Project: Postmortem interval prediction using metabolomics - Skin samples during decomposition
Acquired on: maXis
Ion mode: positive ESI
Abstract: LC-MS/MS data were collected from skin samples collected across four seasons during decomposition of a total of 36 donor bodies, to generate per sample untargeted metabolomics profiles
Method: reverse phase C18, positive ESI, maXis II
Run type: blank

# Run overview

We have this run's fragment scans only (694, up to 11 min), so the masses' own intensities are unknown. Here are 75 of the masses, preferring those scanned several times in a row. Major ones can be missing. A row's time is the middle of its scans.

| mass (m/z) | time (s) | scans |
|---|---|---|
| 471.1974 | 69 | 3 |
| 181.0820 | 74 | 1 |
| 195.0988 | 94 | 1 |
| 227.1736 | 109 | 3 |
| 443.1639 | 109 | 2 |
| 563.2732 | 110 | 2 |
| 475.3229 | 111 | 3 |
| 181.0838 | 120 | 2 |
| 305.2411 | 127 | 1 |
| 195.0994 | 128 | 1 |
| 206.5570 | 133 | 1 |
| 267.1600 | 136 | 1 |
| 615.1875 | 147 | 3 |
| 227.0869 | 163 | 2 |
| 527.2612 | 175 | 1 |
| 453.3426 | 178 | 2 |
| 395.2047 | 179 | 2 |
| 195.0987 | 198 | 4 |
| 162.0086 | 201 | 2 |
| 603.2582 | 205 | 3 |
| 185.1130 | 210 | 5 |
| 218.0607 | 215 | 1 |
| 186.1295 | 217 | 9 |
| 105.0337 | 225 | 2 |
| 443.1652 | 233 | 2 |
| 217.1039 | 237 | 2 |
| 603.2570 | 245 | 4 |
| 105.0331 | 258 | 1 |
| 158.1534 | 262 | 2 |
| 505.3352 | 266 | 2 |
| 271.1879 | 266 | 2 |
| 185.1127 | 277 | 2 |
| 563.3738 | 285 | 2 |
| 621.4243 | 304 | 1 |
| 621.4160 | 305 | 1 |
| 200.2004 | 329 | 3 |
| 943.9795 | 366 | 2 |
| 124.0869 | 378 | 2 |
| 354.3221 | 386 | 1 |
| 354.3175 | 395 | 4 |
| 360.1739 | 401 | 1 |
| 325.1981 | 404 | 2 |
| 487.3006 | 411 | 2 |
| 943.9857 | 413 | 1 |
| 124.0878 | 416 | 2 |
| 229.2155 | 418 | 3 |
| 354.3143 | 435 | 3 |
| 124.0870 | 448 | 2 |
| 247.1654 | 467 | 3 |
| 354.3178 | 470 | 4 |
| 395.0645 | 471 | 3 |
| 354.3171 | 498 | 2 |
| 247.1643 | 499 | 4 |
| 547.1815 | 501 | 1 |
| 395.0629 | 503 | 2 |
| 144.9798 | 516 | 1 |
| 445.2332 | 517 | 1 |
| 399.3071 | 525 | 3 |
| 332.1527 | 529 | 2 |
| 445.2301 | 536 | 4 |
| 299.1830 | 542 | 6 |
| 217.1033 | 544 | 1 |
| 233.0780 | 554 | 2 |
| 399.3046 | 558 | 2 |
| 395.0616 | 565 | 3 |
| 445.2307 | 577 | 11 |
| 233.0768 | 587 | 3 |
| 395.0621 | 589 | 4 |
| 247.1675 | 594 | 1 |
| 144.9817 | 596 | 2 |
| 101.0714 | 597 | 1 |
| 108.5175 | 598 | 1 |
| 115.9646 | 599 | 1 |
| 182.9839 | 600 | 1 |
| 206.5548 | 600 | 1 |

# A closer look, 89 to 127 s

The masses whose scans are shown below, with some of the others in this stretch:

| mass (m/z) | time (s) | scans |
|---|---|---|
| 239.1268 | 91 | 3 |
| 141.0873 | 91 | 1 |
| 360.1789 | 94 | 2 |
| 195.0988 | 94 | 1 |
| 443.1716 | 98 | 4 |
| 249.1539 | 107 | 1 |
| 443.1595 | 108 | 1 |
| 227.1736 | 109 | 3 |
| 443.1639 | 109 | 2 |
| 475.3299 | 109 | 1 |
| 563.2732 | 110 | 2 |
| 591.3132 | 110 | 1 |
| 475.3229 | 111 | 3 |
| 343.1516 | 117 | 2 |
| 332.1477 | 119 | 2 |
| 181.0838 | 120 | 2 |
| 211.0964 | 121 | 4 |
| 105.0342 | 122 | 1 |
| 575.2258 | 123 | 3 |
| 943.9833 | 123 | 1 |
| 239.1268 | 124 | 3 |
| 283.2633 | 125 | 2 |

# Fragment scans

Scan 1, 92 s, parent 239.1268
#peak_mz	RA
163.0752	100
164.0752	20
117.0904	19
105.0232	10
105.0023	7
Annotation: Ion C13H19O4+, likely [M+H]+ of C13H18O4; structure open. This scan alone may not settle the call.
Peaks:
- 163.0752: C10H11O2+
- 117.0904: C6H13O2+

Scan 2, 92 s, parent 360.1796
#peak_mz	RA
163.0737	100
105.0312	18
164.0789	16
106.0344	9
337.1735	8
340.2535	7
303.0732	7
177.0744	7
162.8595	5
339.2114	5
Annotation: Tentatively Di(propylene glycol) dibenzoate, CC(COCC(C)OC(=O)c1ccccc1)OC(=O)c1ccccc1 or a related isomer (C20H22O5, [M+NH4]+). This scan alone may not settle the call.
Peaks:
- 177.0744: C7H13O5+
- 163.0737: C10H11O2+
Possible structures for C20H22O5 [M+NH4]+ (probability):
- Di(propylene glycol) dibenzoate, CC(COCC(C)OC(=O)c1ccccc1)OC(=O)c1ccccc1 (0.26)
- 2-(2-benzoyloxypropoxy)propyl benzoate, CC(COC(=O)c1ccccc1)OCC(C)OC(=O)c1ccccc1 (0.09)
- 2-(1-benzoyloxypropan-2-yloxy)propyl benzoate, CC(COC(=O)c1ccccc1)OC(C)COC(=O)c1ccccc1 (0.08)
- 3-(3-benzoyloxypropoxy)propyl benzoate, O=C(OCCCOCCCOC(=O)c1ccccc1)c1ccccc1 (0.06)
- not listed (0.51)

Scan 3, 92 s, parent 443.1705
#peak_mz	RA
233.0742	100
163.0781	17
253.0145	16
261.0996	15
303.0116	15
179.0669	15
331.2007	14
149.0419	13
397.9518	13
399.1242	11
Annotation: Best ion formula, uncertain: C22H28NaO8+. This scan alone may not settle the call. Much of the strong signal is not assigned to this ion.

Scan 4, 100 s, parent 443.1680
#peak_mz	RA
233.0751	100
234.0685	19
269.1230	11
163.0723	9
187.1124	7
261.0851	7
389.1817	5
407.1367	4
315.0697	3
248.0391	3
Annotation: Composition C22H28NaO8+; not identified further. This scan alone may not settle the call. Much of the strong signal is not assigned to this ion.

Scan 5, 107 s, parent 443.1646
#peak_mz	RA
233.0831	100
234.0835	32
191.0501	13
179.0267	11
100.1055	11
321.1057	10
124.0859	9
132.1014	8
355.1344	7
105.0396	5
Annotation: Composition C22H28NaO8+; not identified further. This scan alone may not settle the call.
Peaks:
- 233.0831: C13H13O4+
Possible structures for C11H14O4 [2M+Na]+ (probability):
- Methylxanthoxylin, COc1cc(OC)c(C(C)=O)c(O)c1C (0.19)
- not listed (0.81)

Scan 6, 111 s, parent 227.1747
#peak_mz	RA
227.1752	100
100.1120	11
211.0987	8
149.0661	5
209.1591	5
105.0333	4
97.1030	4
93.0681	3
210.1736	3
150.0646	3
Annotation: Best ion formula, uncertain: C12H23N2O2+. The call may need more than this one scan.

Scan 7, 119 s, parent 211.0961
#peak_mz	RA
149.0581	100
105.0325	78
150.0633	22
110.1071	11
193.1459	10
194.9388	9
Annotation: [M+H]+ of C11H14O4, probably 2-(2-Hydroxyethoxy)ethyl benzoate, O=C(OCCOCCO)c1ccccc1.
Peaks:
- 149.0581: C9H9O2+ (*CCOC(=O)c1ccccc1)
- 105.0325: C7H5O+ benzoyl
Possible structures for C11H14O4 [M+H]+ (probability):
- 2-(2-Hydroxyethoxy)ethyl benzoate, O=C(OCCOCCO)c1ccccc1 (0.75)
- not listed (0.25)

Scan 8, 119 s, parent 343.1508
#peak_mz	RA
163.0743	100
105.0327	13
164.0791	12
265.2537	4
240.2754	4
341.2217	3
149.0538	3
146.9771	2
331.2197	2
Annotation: [M+H]+ of C20H22O5; best candidate, uncertain: Di(propylene glycol) dibenzoate, CC(COCC(C)OC(=O)c1ccccc1)OC(=O)c1ccccc1. Likely class: Benzene and substituted derivatives. This scan alone may not settle the call.
Peaks:
- 163.0743: C10H11O2+
- 105.0327: C7H5O+
Possible structures for C20H22O5 [M+H]+ (probability):
- Di(propylene glycol) dibenzoate, CC(COCC(C)OC(=O)c1ccccc1)OC(=O)c1ccccc1 (0.54)
- 2-(2-benzoyloxypropoxy)propyl benzoate, CC(COC(=O)c1ccccc1)OCC(C)OC(=O)c1ccccc1 (0.18)
- 3-(3-benzoyloxypropoxy)propyl benzoate, O=C(OCCCOCCCOC(=O)c1ccccc1)c1ccccc1 (0.06)
- 2-(1-benzoyloxypropan-2-yloxy)propyl benzoate, CC(COC(=O)c1ccccc1)OC(C)COC(=O)c1ccccc1 (0.06)
- not listed (0.16)

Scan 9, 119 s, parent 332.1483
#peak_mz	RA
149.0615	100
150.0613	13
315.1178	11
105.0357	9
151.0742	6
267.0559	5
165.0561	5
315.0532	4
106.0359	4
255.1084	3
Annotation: Ion C18H22NO5+, likely [M+NH4]+ of C18H18O5; structure open. This scan alone may not settle the call.
Peaks:
- 165.0561: C9H9O3+
- 151.0742: C9H11O2+
- 149.0615: C9H9O2+
Possible structures for C18H18O5 [M+NH4]+ (probability):
- Diethylene glycol dibenzoate, O=C(OCCOCCOC(=O)c1ccccc1)c1ccccc1 (0.43)
- not listed (0.57)

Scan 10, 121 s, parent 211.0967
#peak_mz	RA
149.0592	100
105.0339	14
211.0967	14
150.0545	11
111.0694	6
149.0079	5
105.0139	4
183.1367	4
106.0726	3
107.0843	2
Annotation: [M+H]+ of C11H14O4, probably 2-(2-Hydroxyethoxy)ethyl benzoate, O=C(OCCOCCO)c1ccccc1. Likely class: Benzene and substituted derivatives.
Peaks:
- 211.0967: C11H15O4+ precursor
- 149.0592: C9H9O2+ (*CCOC(=O)c1ccccc1)
- 105.0339: C7H5O+ benzoyl
Possible structures for C11H14O4 [M+H]+ (probability):
- 2-(2-Hydroxyethoxy)ethyl benzoate, O=C(OCCOCCO)c1ccccc1 (0.80)
- not listed (0.20)

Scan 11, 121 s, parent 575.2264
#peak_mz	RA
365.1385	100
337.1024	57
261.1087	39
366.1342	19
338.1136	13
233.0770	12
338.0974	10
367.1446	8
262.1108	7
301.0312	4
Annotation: Ion C31H36NaO9+, likely [M+Na]+ of C31H36O9; structure open.
Peaks:
- 337.1024: C18H18NaO5+
- 261.1087: C13H18NaO4+
- 233.0770: C11H14NaO4+

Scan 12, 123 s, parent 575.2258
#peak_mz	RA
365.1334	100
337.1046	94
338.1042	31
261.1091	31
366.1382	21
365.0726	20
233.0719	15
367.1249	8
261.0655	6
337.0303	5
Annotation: Ion C31H36NaO9+, likely [M+Na]+ of C31H36O9; structure open. This scan alone may not settle the call.
Peaks:
- 365.1334: C20H22NaO5+
- 337.0303: C16H10NaO7+
- 261.1091: C13H18NaO4+

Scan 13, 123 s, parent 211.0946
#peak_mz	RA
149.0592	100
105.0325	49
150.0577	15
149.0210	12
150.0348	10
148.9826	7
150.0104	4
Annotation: [M+H]+ of C11H14O4, probably 2-(2-Hydroxyethoxy)ethyl benzoate, O=C(OCCOCCO)c1ccccc1. Likely class: Benzene and substituted derivatives. This scan alone may not settle the call.
Peaks:
- 149.0592: C9H9O2+ (*CCOC(=O)c1ccccc1)
- 105.0325: C7H5O+ benzoyl
Possible structures for C11H14O4 [M+H]+ (probability):
- 2-(2-Hydroxyethoxy)ethyl benzoate, O=C(OCCOCCO)c1ccccc1 (0.77)
- not listed (0.23)

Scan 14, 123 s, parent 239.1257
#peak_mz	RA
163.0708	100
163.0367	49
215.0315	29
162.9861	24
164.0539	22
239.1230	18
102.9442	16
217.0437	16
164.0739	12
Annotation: Composition C13H19O4+; not identified further. This scan alone may not settle the call. Much of the strong signal is not assigned to this ion.

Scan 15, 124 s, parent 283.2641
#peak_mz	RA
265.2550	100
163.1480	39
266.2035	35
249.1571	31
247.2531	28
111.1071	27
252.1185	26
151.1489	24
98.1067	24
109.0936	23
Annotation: Best ion formula, uncertain: C18H35O2+. Much of the strong signal is not assigned to this ion.

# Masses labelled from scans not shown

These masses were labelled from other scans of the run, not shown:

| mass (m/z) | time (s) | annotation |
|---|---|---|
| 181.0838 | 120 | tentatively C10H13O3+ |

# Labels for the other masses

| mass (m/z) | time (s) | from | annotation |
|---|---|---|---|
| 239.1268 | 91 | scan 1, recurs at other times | probably C13H18O4 [M+H]+ (perhaps background, or a peak's tail) |
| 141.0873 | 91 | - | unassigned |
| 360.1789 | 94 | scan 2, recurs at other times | tentatively Di(propylene glycol) dibenzoate or an isomer, C20H22O5 [M+NH4]+, usually a lab contaminant (perhaps background, or a peak's tail) |
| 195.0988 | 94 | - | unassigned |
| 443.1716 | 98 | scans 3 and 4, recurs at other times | tentatively C22H28NaO8+ (the spectrum may be mixed) (perhaps background, or a peak's tail) |
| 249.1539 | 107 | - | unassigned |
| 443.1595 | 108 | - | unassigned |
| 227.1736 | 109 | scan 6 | tentatively C12H23N2O2+ |
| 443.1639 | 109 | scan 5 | probably C22H28NaO8+ |
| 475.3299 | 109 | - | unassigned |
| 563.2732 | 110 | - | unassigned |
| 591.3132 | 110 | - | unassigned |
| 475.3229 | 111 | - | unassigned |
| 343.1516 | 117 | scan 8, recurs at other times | tentatively Di(propylene glycol) dibenzoate, C20H22O5 [M+H]+, usually a lab contaminant (perhaps background, or a peak's tail) |
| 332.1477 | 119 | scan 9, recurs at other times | probably C18H18O5 [M+NH4]+ (perhaps background, or a peak's tail) |
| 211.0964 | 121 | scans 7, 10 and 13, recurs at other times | likely 2-(2-Hydroxyethoxy)ethyl benzoate, C11H14O4 [M+H]+, usually a lab contaminant (perhaps background, or a peak's tail) |
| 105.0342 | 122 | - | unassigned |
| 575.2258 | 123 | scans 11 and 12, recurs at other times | probably C31H36O9 [M+Na]+ (perhaps background, or a peak's tail) |
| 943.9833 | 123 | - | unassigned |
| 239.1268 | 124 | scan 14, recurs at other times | probably C13H19O4+ (the spectrum may be mixed) (perhaps background, or a peak's tail) |
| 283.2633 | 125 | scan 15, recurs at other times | tentatively C18H35O2+ (the spectrum may be mixed) (perhaps background, or a peak's tail) |